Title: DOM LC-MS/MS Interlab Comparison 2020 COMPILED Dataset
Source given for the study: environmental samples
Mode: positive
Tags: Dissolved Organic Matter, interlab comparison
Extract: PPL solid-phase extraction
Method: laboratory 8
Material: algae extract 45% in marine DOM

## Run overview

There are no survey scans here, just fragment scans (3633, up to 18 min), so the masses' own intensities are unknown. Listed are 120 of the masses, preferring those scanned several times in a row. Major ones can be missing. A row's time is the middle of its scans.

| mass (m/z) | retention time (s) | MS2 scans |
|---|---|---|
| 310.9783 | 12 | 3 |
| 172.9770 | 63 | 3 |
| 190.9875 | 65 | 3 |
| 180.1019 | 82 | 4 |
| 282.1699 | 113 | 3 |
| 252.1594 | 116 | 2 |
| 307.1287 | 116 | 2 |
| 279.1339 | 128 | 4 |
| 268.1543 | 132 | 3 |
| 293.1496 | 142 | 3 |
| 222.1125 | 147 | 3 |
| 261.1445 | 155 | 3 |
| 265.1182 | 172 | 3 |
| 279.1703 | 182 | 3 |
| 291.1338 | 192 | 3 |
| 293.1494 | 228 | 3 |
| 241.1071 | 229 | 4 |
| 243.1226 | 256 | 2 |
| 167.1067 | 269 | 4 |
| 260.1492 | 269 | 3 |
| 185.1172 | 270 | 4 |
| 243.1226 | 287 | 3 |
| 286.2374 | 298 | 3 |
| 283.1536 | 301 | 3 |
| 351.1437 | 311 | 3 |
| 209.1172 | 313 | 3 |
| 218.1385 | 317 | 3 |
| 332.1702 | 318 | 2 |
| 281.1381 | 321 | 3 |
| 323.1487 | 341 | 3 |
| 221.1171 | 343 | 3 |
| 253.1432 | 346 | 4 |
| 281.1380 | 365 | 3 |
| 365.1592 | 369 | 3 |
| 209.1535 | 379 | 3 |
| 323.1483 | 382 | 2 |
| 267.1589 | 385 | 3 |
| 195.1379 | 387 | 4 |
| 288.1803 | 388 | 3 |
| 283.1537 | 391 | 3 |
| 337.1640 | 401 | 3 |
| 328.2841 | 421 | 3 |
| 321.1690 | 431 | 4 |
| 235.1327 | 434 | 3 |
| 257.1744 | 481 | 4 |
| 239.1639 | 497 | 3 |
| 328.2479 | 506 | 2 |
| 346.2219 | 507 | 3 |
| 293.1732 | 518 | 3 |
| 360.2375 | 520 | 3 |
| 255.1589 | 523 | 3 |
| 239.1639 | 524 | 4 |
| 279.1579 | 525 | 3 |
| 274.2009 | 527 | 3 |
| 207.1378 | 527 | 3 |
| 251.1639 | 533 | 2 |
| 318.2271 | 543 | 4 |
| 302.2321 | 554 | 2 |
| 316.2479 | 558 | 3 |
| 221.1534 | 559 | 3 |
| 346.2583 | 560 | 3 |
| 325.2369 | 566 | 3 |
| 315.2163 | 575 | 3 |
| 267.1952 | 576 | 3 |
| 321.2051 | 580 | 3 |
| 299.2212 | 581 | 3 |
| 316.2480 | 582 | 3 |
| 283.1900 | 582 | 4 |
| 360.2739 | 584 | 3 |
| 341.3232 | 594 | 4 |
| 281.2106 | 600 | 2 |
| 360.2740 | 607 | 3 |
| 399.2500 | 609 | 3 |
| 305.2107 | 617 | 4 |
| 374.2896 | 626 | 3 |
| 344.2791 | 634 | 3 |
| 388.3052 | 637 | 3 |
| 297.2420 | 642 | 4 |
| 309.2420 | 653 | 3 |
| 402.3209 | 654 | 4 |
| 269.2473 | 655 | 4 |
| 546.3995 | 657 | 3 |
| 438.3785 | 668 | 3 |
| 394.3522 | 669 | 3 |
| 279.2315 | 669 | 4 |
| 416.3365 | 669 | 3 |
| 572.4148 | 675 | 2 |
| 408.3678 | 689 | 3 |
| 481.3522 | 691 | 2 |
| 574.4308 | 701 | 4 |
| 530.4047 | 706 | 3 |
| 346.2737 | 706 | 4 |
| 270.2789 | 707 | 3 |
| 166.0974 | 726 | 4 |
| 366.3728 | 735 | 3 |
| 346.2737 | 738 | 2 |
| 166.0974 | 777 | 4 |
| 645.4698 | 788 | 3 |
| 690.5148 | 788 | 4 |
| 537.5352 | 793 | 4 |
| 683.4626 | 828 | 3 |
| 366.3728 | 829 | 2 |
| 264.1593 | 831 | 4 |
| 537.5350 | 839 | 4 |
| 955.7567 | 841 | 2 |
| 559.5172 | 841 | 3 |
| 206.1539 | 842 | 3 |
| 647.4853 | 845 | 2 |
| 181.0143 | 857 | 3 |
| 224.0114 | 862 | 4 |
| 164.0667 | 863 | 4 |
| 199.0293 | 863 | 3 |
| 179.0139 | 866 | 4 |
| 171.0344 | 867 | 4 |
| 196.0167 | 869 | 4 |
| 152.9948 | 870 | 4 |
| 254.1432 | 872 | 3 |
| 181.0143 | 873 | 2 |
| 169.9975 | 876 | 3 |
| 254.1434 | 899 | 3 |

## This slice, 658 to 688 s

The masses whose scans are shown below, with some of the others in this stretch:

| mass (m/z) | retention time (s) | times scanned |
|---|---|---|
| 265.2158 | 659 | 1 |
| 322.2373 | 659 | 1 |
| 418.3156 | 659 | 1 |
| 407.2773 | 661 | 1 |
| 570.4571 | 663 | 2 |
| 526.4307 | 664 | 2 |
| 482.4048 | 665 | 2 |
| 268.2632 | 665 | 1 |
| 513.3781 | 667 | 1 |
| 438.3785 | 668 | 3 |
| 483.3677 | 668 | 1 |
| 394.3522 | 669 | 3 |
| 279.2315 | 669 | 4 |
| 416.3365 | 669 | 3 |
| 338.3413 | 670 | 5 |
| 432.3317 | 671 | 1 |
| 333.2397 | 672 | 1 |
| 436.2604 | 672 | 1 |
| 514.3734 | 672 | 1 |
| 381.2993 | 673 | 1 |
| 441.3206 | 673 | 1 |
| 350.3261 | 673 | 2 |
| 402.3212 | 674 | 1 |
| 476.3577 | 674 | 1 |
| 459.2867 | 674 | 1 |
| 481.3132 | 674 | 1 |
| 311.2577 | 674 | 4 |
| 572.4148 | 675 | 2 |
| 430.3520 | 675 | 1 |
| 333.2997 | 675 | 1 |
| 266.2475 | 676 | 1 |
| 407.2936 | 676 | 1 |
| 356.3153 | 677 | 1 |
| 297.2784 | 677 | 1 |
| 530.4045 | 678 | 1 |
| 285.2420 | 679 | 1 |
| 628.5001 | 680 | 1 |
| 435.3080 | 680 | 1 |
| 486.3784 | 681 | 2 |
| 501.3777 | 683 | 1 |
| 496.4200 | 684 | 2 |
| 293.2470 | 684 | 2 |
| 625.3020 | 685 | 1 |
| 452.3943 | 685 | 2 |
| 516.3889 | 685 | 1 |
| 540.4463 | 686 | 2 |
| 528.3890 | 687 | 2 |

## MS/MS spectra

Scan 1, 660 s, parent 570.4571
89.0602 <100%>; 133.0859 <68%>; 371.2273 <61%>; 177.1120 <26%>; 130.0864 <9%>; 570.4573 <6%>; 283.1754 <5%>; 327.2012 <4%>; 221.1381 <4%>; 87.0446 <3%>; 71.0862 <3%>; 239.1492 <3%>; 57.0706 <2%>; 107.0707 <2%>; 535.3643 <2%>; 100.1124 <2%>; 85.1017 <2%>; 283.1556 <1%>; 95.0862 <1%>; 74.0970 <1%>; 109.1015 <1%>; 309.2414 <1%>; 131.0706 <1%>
Likely formula C29H60O9 ([M+NH4]+, ion C29H64NO9+). (p = 0.95). Likely class: Organooxygen compounds.
Peak assignments:
- 89.0602: C4H9O2+
- 133.0859: C6H13O3+
- 177.1120: C8H17O4+
- 221.1381: C10H21O5+
- 283.1754: C12H27O7+
- 327.2012: C14H31O8+
- 371.2273: C16H35O9+
- 570.4573: precursor
Candidates for C29H60O9 [M+NH4]+, with the chance of each:
- CCCCCCCCCCCC(C)OCCOCCOCCOCCOCCOCCOCCOCCO 0.26
- CCCCCCCCCCCCCOCCOCCOCCOCCOCCOCCOCCOCCO 0.14
- CCCCCCCCCCC(CC)OCCOCCOCCOCCOCCOCCOCCOCCO (in silico) 0.04
- CCCCCCC(CCCCCC)OCCOCCOCCOCCOCCOCCOCCOCCO (in silico) 0.03
- other 0.53

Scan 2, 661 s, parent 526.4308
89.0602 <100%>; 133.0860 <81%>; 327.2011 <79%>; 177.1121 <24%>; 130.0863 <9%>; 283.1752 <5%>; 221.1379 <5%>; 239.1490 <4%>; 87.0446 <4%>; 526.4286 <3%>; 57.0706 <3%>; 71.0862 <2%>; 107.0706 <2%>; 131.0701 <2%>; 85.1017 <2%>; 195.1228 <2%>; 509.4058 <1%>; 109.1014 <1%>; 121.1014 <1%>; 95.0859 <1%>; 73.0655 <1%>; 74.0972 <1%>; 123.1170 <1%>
Likely formula C27H56O8 ([M+NH4]+, ion C27H60NO8+). (p = 0.99). Likely class: Organooxygen compounds.
Peak assignments:
- 87.0446: C4H7O2+
- 239.1490: C10H23O6+
- 283.1752: C12H27O7+
- 327.2011: C14H31O8+
- 526.4286: precursor
Candidates for C27H56O8 [M+NH4]+, with the chance of each:
- CCCCCCCCCCCCCOCCOCCOCCOCCOCCOCCOCCO 0.19
- CCCCCCCCCCCC(C)OCCOCCOCCOCCOCCOCCOCCO (in silico) 0.10
- other 0.71

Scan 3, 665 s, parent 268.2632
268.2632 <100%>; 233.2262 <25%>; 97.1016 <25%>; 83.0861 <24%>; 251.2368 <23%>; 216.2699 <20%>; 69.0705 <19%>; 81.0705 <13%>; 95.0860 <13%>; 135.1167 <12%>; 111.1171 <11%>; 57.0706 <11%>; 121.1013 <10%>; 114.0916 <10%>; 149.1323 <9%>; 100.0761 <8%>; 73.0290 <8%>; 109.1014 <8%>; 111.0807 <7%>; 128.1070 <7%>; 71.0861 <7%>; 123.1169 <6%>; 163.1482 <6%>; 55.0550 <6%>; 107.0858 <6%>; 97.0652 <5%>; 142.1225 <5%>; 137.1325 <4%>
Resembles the [M+H]+ spectrum of FA 18:1 amide (m/z 282.2791); the precursor differs by -CH2. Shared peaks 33, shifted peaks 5. Likely C17H33NO, observed as [M+H]+. Most simply one CH2 fewer (demethylated form or lower homolog), position undetermined.
Peak assignments:
- 55.0550: C4H7+
- 57.0706: C4H9+
- 69.0705: C5H9+
- 71.0861: C5H11+
- 81.0705: C6H9+
- 83.0861: C6H11+
- 95.0860: C7H11+
- 97.0652: C6H9O+
- 97.1016: C7H13+
- 100.0761: C5H10NO+
- 107.0858: C8H11+
- 109.1014: C8H13+
- 111.0807: C7H11O+
- 111.1171: C8H15+
- 114.0916: C6H12NO+
- 121.1013: C9H13+
- 123.1169: C9H15+
- 128.1070: C7H14NO+
- 135.1167: C10H15+
- 137.1325: C10H17+
- 142.1225: C8H16NO+
- 233.2262: C17H29+
- 251.2368: C17H31O+
- 268.2632: precursor

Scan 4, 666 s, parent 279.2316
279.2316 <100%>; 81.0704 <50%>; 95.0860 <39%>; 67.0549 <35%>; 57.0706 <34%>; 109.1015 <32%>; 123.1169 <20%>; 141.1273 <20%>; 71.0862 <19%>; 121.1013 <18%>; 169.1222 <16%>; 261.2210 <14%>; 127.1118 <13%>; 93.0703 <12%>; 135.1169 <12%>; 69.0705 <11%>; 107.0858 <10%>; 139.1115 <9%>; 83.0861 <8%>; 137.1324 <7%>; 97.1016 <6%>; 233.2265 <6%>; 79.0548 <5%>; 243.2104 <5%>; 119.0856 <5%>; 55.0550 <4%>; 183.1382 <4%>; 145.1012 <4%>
Composition C18H31O2+; not identified further. (p = 1.00).
Peak assignments:
- 55.0550: C4H7+
- 57.0706: C4H9+
- 67.0549: C5H7+
- 69.0705: C5H9+
- 71.0862: C5H11+
- 79.0548: C6H7+
- 81.0704: C6H9+
- 83.0861: C6H11+
- 93.0703: C7H9+
- 95.0860: C7H11+
- 97.1016: C7H13+
- 107.0858: C8H11+
- 109.1015: C8H13+
- 119.0856: C9H11+
- 121.1013: C9H13+
- 123.1169: C9H15+
- 127.1118: C8H15O+
- 135.1169: C10H15+
- 137.1324: C10H17+
- 139.1115: C9H15O+
- 141.1273: C9H17O+
- 145.1012: C11H13+
- 169.1222: C10H17O2+
- 183.1382: C11H19O2+
- 233.2265: C17H29+
- 243.2104: C18H27+
- 261.2210: C18H29O+
- 279.2316: precursor

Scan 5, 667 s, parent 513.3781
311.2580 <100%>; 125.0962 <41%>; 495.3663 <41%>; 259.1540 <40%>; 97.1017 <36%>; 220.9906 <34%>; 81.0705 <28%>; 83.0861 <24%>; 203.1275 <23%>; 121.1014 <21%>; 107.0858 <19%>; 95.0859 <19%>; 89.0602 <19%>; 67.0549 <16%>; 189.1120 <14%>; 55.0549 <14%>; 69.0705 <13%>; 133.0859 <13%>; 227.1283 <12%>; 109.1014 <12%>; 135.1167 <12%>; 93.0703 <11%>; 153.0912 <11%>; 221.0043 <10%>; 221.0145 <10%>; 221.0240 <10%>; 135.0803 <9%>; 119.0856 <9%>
Likely formula C29H52O7 ([M+H]+, ion C29H53O7+). (p = 0.90). Likely class: Glycerolipids.
Peak assignments:
- 55.0549: C4H7+
- 67.0549: C5H7+
- 69.0705: C5H9+
- 81.0705: C6H9+
- 83.0861: C6H11+
- 93.0703: C7H9+
- 95.0859: C7H11+
- 97.1017: C7H13+
- 107.0858: C8H11+
- 109.1014: C8H13+
- 119.0856: C9H11+
- 121.1014: C9H13+
- 125.0962: C8H13O+
- 135.0803: C9H11O+
- 135.1167: C10H15+
- 153.0912: C9H13O2+
- 189.1120: C9H17O4+
- 203.1275: C10H19O4+
- 227.1283: C12H19O4+
- 259.1540: C13H23O5+
- 311.2580: C19H35O3+

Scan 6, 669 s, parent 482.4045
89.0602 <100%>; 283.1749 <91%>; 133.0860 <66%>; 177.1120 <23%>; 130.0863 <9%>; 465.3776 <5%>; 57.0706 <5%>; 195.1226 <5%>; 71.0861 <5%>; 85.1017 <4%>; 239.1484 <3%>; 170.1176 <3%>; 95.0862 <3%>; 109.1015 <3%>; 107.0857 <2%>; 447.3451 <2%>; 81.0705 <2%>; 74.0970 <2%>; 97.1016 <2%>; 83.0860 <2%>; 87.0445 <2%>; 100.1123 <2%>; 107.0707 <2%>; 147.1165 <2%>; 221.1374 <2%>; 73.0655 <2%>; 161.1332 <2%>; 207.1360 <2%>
Likely formula C25H52O7 ([M+NH4]+, ion C25H56NO7+). (p = 0.90). Likely class: Organooxygen compounds.
Peak assignments:
- 57.0706: C4H9+
- 71.0861: C5H11+
- 85.1017: C6H13+
- 195.1226: C8H19O5+
- 283.1749: C12H27O7+
- 465.3776: C25H53O7+
Candidates for C25H52O7 [M+NH4]+, with the chance of each:
- CCCCCCCCCCCCCOCCOCCOCCOCCOCCOCCO 0.28
- CCCCCCCCCCCC(C)OCCOCCOCCOCCOCCOCCO (in silico) 0.06
- other 0.66

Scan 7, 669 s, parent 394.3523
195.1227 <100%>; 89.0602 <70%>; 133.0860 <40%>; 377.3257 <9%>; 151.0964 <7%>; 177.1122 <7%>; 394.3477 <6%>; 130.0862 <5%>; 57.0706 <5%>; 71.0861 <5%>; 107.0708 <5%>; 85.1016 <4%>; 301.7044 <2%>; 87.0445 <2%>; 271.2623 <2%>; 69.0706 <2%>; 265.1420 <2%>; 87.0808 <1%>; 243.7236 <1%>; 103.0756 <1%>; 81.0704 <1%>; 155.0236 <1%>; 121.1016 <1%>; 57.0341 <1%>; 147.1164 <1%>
Likely formula C21H44O5 ([M+NH4]+, ion C21H48NO5+). (p = 0.97). Likely class: Organooxygen compounds.
Peak assignments:
- 57.0706: C4H9+
- 71.0861: C5H11+
- 85.1016: C6H13+
- 107.0708: C4H11O3+
- 151.0964: C6H15O4+
- 195.1227: C8H19O5+
- 377.3257: C21H45O5+

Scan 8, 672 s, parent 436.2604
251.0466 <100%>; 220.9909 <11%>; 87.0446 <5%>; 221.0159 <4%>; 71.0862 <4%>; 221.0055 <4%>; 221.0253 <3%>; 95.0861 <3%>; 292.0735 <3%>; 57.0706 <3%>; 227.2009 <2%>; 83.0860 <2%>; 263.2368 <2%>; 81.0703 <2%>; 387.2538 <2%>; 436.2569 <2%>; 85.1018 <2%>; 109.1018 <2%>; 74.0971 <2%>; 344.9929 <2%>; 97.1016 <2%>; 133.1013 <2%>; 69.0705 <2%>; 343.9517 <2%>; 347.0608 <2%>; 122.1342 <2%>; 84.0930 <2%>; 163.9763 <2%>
Tentative composition C24H39NO4P+. (p = 0.60). Likely class: Organic phosphoric acids and derivatives.
Peak assignments:
- 251.0466: C12H12O4P+
- 436.2569: precursor
Candidates for C24H35O4P [M+NH4]+, with the chance of each:
- dodecyl diphenyl phosphate, CCCCCCCCCCCCOP(=O)(Oc1ccccc1)Oc1ccccc1 0.36
- other 0.64

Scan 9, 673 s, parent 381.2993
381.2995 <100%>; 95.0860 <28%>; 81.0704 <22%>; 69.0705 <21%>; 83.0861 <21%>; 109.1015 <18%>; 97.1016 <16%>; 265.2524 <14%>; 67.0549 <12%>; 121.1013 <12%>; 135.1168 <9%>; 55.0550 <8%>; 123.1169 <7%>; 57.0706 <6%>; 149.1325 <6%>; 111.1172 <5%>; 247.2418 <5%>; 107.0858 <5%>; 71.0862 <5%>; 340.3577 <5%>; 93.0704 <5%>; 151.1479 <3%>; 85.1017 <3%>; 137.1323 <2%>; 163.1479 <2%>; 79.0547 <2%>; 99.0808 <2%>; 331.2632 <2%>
Composition C23H41O4+; not identified further. (p = 1.00). Likely class: Glycerolipids.
Peak assignments:
- 55.0550: C4H7+
- 57.0706: C4H9+
- 67.0549: C5H7+
- 69.0705: C5H9+
- 71.0862: C5H11+
- 79.0547: C6H7+
- 81.0704: C6H9+
- 83.0861: C6H11+
- 85.1017: C6H13+
- 93.0704: C7H9+
- 95.0860: C7H11+
- 97.1016: C7H13+
- 99.0808: C6H11O+
- 107.0858: C8H11+
- 109.1015: C8H13+
- 111.1172: C8H15+
- 121.1013: C9H13+
- 123.1169: C9H15+
- 135.1168: C10H15+
- 137.1323: C10H17+
- 149.1325: C11H17+
- 151.1479: C11H19+
- 163.1479: C12H19+
- 247.2418: C18H31+
- 265.2524: C18H33O+
- 331.2632: C22H35O2+
- 381.2995: precursor

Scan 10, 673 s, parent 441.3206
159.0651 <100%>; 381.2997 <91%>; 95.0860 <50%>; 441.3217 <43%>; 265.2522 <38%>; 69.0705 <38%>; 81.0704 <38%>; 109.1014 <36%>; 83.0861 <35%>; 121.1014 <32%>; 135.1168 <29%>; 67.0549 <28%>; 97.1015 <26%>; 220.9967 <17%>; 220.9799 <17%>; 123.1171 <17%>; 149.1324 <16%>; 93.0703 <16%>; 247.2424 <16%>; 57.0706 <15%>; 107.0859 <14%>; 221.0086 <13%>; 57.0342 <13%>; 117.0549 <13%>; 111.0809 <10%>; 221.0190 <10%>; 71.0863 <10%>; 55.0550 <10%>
Likely formula C25H44O6 ([M+H]+, ion C25H45O6+). (p = 0.96). Likely class: Glycerolipids.
Peak assignments:
- 55.0550: C4H7+
- 57.0342: C3H5O+
- 57.0706: C4H9+
- 67.0549: C5H7+
- 69.0705: C5H9+
- 71.0863: C5H11+
- 81.0704: C6H9+
- 83.0861: C6H11+
- 93.0703: C7H9+
- 95.0860: C7H11+
- 97.1015: C7H13+
- 107.0859: C8H11+
- 109.1014: C8H13+
- 111.0809: C7H11O+
- 117.0549: C5H9O3+
- 121.1014: C9H13+
- 123.1171: C9H15+
- 135.1168: C10H15+
- 149.1324: C11H17+
- 159.0651: C7H11O4+
- 247.2424: C18H31+
- 265.2522: C18H33O+
- 381.2997: C23H41O4+
- 441.3217: precursor

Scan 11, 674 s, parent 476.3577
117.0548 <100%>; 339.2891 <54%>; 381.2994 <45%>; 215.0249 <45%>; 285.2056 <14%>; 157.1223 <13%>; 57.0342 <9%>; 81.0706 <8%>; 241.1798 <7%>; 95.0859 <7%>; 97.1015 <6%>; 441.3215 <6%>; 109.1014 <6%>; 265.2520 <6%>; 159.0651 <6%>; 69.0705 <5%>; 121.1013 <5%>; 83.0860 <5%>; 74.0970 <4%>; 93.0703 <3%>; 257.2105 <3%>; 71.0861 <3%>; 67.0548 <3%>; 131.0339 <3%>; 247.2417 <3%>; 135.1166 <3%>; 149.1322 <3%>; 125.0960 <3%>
Likely formula C25H46O7 ([M+NH4]+, ion C25H50NO7+). (p = 0.94).
Peak assignments:
- 57.0342: C3H5O+
- 69.0705: C5H9+
- 81.0706: C6H9+
- 83.0860: C6H11+
- 95.0859: C7H11+
- 97.1015: C7H13+
- 109.1014: C8H13+
- 117.0548: C5H9O3+
- 121.1013: C9H13+
- 157.1223: C9H17O2+
- 159.0651: C7H11O4+
- 241.1798: C14H25O3+
- 285.2056: C16H29O4+
- 339.2891: C21H39O3+
- 381.2994: C23H41O4+
- 441.3215: C25H45O6+
Candidates for C25H46O7 [M+NH4]+, with the chance of each:
- CCCCCCCCCCCCCCCC(CC(=O)OC(CO)COC(C)=O)OC(C)=O 0.09
- other 0.91

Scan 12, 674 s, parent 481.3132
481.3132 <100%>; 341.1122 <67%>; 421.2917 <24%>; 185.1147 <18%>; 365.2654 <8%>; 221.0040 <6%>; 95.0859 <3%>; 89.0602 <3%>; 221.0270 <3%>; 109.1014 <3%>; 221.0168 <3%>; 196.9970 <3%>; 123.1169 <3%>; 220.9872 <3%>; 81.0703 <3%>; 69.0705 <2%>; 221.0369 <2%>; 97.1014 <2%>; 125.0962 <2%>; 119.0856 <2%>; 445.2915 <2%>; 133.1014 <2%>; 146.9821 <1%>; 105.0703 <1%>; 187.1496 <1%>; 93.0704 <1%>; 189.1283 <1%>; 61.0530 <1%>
Comes out with scan 11, and together they fit one molecule, C25H46O7, as [M+NH4]+ there and [M+Na]+ here. That would make the ion C25H46NaO7+.

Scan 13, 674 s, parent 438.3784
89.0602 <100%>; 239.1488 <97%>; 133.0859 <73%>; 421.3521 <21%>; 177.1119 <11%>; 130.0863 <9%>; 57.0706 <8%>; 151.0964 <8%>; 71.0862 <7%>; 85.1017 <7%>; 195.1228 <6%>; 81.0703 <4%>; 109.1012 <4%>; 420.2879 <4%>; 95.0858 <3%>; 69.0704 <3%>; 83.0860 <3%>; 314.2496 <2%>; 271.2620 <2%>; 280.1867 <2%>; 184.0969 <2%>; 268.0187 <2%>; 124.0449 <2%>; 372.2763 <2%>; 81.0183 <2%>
Likely formula C23H48O6 ([M+NH4]+, ion C23H52NO6+). (p = 0.87). Likely class: Organooxygen compounds.
Peak assignments:
- 57.0706: C4H9+
- 71.0862: C5H11+
- 81.0703: C6H9+
- 85.1017: C6H13+
- 109.1012: C8H13+
- 151.0964: C6H15O4+
- 195.1228: C8H19O5+
- 239.1488: C10H23O6+
- 421.3521: C23H49O6+
Candidates for C23H48O6 [M+NH4]+, with the chance of each:
- 2-[2-[2-[2-(2-tridecoxyethoxy)ethoxy]ethoxy]ethoxy]ethanol, CCCCCCCCCCCCCOCCOCCOCCOCCOCCO 0.20
- CCCCCCCCCCCC(C)OCCOCCOCCOCCOCCO (in silico) 0.11
- other 0.69

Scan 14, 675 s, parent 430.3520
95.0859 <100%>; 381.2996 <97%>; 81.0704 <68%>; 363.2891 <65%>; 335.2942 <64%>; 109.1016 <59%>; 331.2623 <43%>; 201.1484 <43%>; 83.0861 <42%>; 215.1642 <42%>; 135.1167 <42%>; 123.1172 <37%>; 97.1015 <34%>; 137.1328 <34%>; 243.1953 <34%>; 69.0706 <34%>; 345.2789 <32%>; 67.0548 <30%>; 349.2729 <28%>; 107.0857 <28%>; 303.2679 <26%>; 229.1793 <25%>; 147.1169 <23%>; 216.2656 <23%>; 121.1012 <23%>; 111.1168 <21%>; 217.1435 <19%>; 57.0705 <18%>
Likely formula C24H44O5 ([M+NH4]+, ion C24H48NO5+). (p = 0.95).
Peak assignments:
- 57.0705: C4H9+
- 67.0548: C5H7+
- 69.0706: C5H9+
- 81.0704: C6H9+
- 83.0861: C6H11+
- 95.0859: C7H11+
- 97.1015: C7H13+
- 107.0857: C8H11+
- 109.1016: C8H13+
- 111.1168: C8H15+
- 121.1012: C9H13+
- 123.1172: C9H15+
- 135.1167: C10H15+
- 137.1328: C10H17+
- 147.1169: C11H15+
- 201.1484: C11H21O3+
- 215.1642: C12H23O3+
- 217.1435: C11H21O4+
- 229.1793: C13H25O3+
- 243.1953: C14H27O3+
- 303.2679: C21H35O+
- 335.2942: C22H39O2+
- 345.2789: C23H37O2+
- 349.2729: C22H37O3+
- 363.2891: C23H39O3+
- 381.2996: C23H41O4+

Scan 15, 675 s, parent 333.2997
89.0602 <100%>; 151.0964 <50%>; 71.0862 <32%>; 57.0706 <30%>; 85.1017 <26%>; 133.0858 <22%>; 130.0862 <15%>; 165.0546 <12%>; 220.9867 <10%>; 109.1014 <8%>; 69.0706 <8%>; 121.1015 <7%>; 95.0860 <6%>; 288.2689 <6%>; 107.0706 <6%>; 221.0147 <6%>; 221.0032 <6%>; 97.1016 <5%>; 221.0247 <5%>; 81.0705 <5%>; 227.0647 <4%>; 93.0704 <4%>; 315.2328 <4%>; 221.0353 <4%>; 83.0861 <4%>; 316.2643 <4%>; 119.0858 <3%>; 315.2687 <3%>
Tentatively 2-[2-(2-tridecoxyethoxy)ethoxy]ethanol, CCCCCCCCCCCCCOCCOCCOCCO or a related isomer (C19H40O4, [M+H]+). (p = 0.60). Likely class: Organooxygen compounds.
Peak assignments:
- 57.0706: C4H9+
- 69.0706: C5H9+
- 71.0862: C5H11+
- 81.0705: C6H9+
- 83.0861: C6H11+
- 85.1017: C6H13+
- 93.0704: C7H9+
- 95.0860: C7H11+
- 97.1016: C7H13+
- 107.0706: C4H11O3+
- 109.1014: C8H13+
- 121.1015: C9H13+
- 151.0964: C6H15O4+

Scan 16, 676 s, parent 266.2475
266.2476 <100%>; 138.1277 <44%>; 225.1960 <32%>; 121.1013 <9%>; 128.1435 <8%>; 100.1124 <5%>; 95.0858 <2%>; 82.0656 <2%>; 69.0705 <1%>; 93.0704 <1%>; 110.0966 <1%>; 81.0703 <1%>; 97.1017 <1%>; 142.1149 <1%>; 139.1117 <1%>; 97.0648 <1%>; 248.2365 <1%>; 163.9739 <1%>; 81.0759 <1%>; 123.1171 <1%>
Composition C17H32NO+; not identified further. (p = 0.94).
Peak assignments:
- 82.0656: C5H8N+
- 95.0858: C7H11+
- 100.1124: C6H14N+
- 121.1013: C9H13+
- 128.1435: C8H18N+
- 138.1277: C9H16N+
- 266.2476: precursor

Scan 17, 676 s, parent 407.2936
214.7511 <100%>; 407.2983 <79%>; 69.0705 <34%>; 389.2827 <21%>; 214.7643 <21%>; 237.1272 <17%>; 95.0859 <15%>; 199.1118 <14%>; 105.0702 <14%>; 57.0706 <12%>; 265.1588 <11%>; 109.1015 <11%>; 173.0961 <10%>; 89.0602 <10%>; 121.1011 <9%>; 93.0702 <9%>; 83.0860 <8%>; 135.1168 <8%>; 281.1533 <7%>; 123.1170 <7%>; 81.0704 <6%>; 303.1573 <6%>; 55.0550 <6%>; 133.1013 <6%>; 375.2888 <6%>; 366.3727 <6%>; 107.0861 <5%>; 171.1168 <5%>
Small ions: 171.1168 C13H15+, 135.1168 C10H15+, 133.1013 C10H13+, 123.1170 C9H15+, 121.1011 C9H13+, 109.1015 C8H13+, 107.0861 C8H11+, 105.0702 C8H9+, 95.0859 C7H11+, 93.0702 C7H9+, 89.0602 C4H9O2+, 83.0860 C6H11+, 81.0704 C6H9+, 69.0705 C5H9+, 57.0706 C4H9+, 55.0550 C4H7+. No formula scored well. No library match.

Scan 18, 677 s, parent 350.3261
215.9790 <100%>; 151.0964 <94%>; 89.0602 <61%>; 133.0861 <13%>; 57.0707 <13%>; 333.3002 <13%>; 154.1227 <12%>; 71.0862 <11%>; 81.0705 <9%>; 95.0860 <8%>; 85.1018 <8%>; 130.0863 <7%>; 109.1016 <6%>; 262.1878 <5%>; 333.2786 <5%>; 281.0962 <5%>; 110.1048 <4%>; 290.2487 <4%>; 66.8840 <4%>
Appears at about the same time as scan 15, and the two masses fit one molecule, C19H40O4, as [M+H]+ there and [M+NH4]+ here. The ion is then C19H44NO4+.
Peak assignments:
- 57.0707: C4H9+
- 71.0862: C5H11+
- 81.0705: C6H9+
- 85.1018: C6H13+
- 95.0860: C7H11+
- 109.1016: C8H13+
- 151.0964: C6H15O4+
- 154.1227: C9H16NO+
- 333.3002: C19H41O4+

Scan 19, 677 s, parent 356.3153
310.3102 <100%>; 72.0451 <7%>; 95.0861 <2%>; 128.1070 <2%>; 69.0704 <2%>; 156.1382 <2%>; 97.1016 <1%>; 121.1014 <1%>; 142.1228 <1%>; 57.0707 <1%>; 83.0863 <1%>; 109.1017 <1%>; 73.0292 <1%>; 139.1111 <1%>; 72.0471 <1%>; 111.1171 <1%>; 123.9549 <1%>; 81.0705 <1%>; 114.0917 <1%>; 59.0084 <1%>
Likely formula C21H41NO3 ([M+H]+, ion C21H42NO3+). (p = 0.91).
Peak assignments:
- 72.0451: C3H6NO+
- 310.3102: C20H40NO+

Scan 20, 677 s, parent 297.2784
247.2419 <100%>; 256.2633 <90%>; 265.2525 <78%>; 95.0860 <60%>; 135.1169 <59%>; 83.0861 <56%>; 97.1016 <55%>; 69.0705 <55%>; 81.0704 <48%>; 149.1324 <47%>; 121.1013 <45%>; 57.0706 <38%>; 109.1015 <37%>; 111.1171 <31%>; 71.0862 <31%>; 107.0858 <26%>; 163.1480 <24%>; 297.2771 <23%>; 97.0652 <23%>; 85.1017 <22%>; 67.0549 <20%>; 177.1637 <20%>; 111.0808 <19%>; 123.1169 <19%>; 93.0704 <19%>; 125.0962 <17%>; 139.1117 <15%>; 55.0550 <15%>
Composition C19H37O2+; not identified further. (p = 1.00). Likely class: Fatty Acyls.
Peak assignments:
- 55.0550: C4H7+
- 57.0706: C4H9+
- 67.0549: C5H7+
- 69.0705: C5H9+
- 71.0862: C5H11+
- 81.0704: C6H9+
- 83.0861: C6H11+
- 85.1017: C6H13+
- 93.0704: C7H9+
- 95.0860: C7H11+
- 97.0652: C6H9O+
- 97.1016: C7H13+
- 107.0858: C8H11+
- 109.1015: C8H13+
- 111.0808: C7H11O+
- 111.1171: C8H15+
- 121.1013: C9H13+
- 123.1169: C9H15+
- 125.0962: C8H13O+
- 135.1169: C10H15+
- 139.1117: C9H15O+
- 149.1324: C11H17+
- 163.1480: C12H19+
- 247.2419: C18H31+
- 265.2525: C18H33O+
- 297.2771: precursor

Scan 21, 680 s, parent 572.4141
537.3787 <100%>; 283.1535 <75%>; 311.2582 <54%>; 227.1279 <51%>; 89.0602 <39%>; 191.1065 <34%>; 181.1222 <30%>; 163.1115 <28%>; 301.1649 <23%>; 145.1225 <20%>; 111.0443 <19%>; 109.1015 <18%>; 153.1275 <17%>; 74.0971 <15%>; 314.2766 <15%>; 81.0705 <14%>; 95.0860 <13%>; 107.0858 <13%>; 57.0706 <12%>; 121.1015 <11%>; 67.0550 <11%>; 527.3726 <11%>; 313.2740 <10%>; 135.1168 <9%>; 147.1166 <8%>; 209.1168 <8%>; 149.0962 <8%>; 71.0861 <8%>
Tentative composition C31H58NO8+.
Peak assignments:
- 57.0706: C4H9+
- 67.0550: C5H7+
- 71.0861: C5H11+
- 81.0705: C6H9+
- 95.0860: C7H11+
- 107.0858: C8H11+
- 109.1015: C8H13+
- 111.0443: C6H7O2+
- 121.1015: C9H13+
- 135.1168: C10H15+
- 145.1225: C8H17O2+
- 147.1166: C11H15+
- 149.0962: C10H13O+
- 153.1275: C10H17O+
- 163.1115: C11H15O+
- 181.1222: C11H17O2+
- 191.1065: C12H15O2+
- 209.1168: C12H17O3+
- 227.1279: C12H19O4+
- 283.1535: C15H23O5+
- 301.1649: C15H25O6+
- 311.2582: C19H35O3+
- 313.2740: C19H37O3+
- 537.3787: C31H53O7+

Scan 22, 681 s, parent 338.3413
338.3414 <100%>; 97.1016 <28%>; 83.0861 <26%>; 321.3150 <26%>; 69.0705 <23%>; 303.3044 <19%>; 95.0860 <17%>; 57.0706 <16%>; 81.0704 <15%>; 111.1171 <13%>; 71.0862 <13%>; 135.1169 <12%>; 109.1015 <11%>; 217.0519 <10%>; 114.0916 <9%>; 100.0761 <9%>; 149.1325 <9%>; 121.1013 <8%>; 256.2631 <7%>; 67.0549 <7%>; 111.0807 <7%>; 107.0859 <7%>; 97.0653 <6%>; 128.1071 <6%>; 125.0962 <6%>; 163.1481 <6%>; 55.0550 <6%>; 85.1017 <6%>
Likely formula C22H43NO ([M+H]+, ion C22H44NO+). (p = 0.95). Likely class: Fatty Acyls.
Peak assignments:
- 55.0550: C4H7+
- 57.0706: C4H9+
- 67.0549: C5H7+
- 69.0705: C5H9+
- 71.0862: C5H11+
- 81.0704: C6H9+
- 83.0861: C6H11+
- 85.1017: C6H13+
- 95.0860: C7H11+
- 97.0653: C6H9O+
- 97.1016: C7H13+
- 100.0761: C5H10NO+
- 107.0859: C8H11+
- 109.1015: C8H13+
- 111.0807: C7H11O+
- 111.1171: C8H15+
- 114.0916: C6H12NO+
- 121.1013: C9H13+
- 125.0962: C8H13O+
- 128.1071: C7H14NO+
- 135.1169: C10H15+
- 149.1325: C11H17+
- 163.1481: C12H19+
- 256.2631: C16H34NO+
- 303.3044: C22H39+
- 321.3150: C22H41O+
- 338.3414: precursor

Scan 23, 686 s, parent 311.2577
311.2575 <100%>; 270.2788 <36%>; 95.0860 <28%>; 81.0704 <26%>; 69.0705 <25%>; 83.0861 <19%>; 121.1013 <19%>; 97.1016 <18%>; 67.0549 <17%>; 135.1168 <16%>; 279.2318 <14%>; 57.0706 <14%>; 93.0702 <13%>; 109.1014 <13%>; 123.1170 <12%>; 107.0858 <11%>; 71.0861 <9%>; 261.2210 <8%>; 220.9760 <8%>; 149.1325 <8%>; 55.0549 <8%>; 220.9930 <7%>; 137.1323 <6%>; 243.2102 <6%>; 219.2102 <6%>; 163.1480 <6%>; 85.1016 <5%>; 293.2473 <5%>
Composition C19H35O3+; not identified further. (p = 1.00).
Peak assignments:
- 55.0549: C4H7+
- 57.0706: C4H9+
- 67.0549: C5H7+
- 69.0705: C5H9+
- 71.0861: C5H11+
- 81.0704: C6H9+
- 83.0861: C6H11+
- 85.1016: C6H13+
- 93.0702: C7H9+
- 95.0860: C7H11+
- 97.1016: C7H13+
- 107.0858: C8H11+
- 109.1014: C8H13+
- 121.1013: C9H13+
- 123.1170: C9H15+
- 135.1168: C10H15+
- 137.1323: C10H17+
- 149.1325: C11H17+
- 163.1480: C12H19+
- 219.2102: C16H27+
- 243.2102: C18H27+
- 261.2210: C18H29O+
- 279.2318: C18H31O2+
- 293.2473: C19H33O2+
- 311.2575: precursor

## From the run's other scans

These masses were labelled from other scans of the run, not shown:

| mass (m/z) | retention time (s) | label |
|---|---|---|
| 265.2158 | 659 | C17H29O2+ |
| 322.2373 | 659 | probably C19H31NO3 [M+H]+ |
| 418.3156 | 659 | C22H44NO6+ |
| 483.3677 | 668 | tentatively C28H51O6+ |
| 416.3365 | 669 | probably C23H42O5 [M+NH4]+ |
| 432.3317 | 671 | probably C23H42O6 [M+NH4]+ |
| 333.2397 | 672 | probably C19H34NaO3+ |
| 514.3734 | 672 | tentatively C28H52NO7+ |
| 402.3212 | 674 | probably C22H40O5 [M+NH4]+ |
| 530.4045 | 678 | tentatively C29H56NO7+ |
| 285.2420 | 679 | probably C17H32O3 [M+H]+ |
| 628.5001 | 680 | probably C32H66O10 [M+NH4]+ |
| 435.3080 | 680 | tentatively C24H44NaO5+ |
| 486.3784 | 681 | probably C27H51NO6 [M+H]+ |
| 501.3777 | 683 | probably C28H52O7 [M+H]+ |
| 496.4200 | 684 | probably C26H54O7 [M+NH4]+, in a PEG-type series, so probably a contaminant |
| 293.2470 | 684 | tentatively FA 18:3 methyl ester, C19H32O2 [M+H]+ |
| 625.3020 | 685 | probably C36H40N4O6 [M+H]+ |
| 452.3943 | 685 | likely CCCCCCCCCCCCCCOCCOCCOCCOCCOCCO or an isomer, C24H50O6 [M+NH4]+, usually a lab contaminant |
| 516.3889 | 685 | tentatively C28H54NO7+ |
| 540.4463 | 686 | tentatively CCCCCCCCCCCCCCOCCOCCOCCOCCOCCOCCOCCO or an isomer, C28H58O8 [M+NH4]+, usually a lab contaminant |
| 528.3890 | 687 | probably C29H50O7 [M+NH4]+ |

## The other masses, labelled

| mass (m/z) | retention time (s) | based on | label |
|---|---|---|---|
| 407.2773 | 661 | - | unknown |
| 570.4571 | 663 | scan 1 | probably C29H60O9 [M+NH4]+, in a PEG-type series, so probably a contaminant |
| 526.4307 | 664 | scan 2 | probably C27H56O8 [M+NH4]+, in a PEG-type series, so probably a contaminant |
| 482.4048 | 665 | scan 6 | probably C25H52O7 [M+NH4]+, in a PEG-type series, so probably a contaminant |
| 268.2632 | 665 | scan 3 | probably C17H33NO [M+H]+ |
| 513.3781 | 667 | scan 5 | probably C29H52O7 [M+H]+ |
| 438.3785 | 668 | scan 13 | probably C23H48O6 [M+NH4]+, in a PEG-type series, so probably a contaminant |
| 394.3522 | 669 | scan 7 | probably C21H44O5 [M+NH4]+, in a PEG-type series, so probably a contaminant |
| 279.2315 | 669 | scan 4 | C18H31O2+ |
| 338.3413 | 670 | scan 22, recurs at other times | probably C22H43NO [M+H]+ (perhaps background, or a peak's tail) |
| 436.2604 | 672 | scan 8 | tentatively C24H39NO4P+ |
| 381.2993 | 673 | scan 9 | C23H41O4+ |
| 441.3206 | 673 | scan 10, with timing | probably [M+H-H2O]+ of the molecule that gives 476.3577 (C25H46O7) |
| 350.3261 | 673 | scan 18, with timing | probably [M+NH4]+ of the molecule that gives 333.2997 (tentatively 2-[2-(2-tridecoxyethoxy)ethoxy]ethanol or an isomer), usually a lab contaminant |
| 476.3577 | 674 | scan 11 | probably C25H46O7 [M+NH4]+ |
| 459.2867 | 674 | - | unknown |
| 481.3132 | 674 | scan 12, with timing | probably [M+Na]+ of the molecule that gives 476.3577 (C25H46O7) |
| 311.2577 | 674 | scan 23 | C19H35O3+ |
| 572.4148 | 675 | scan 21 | tentatively C31H58NO8+ |
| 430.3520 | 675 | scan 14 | probably C24H44O5 [M+NH4]+, in a PEG-type series, so probably a contaminant |
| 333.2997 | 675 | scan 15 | tentatively 2-[2-(2-tridecoxyethoxy)ethoxy]ethanol or an isomer, C19H40O4 [M+H]+, usually a lab contaminant |
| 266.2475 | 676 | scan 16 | C17H32NO+ |
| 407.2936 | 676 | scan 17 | unknown |
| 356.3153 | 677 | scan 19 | probably C21H41NO3 [M+H]+ |
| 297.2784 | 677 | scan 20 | C19H37O2+ |

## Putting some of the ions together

- At 674 s, 3 masses probably come from one molecule, C25H46O7: 476.3577 [M+NH4]+, 481.3132 [M+Na]+ and 441.3206 [M+H-H2O]+.
- At 675 s, 2 masses probably come from one molecule, tentatively 2-[2-(2-tridecoxyethoxy)ethoxy]ethanol or an isomer (C19H40O4), usually a lab contaminant: 333.2997 [M+H]+ and 350.3261 [M+NH4]+.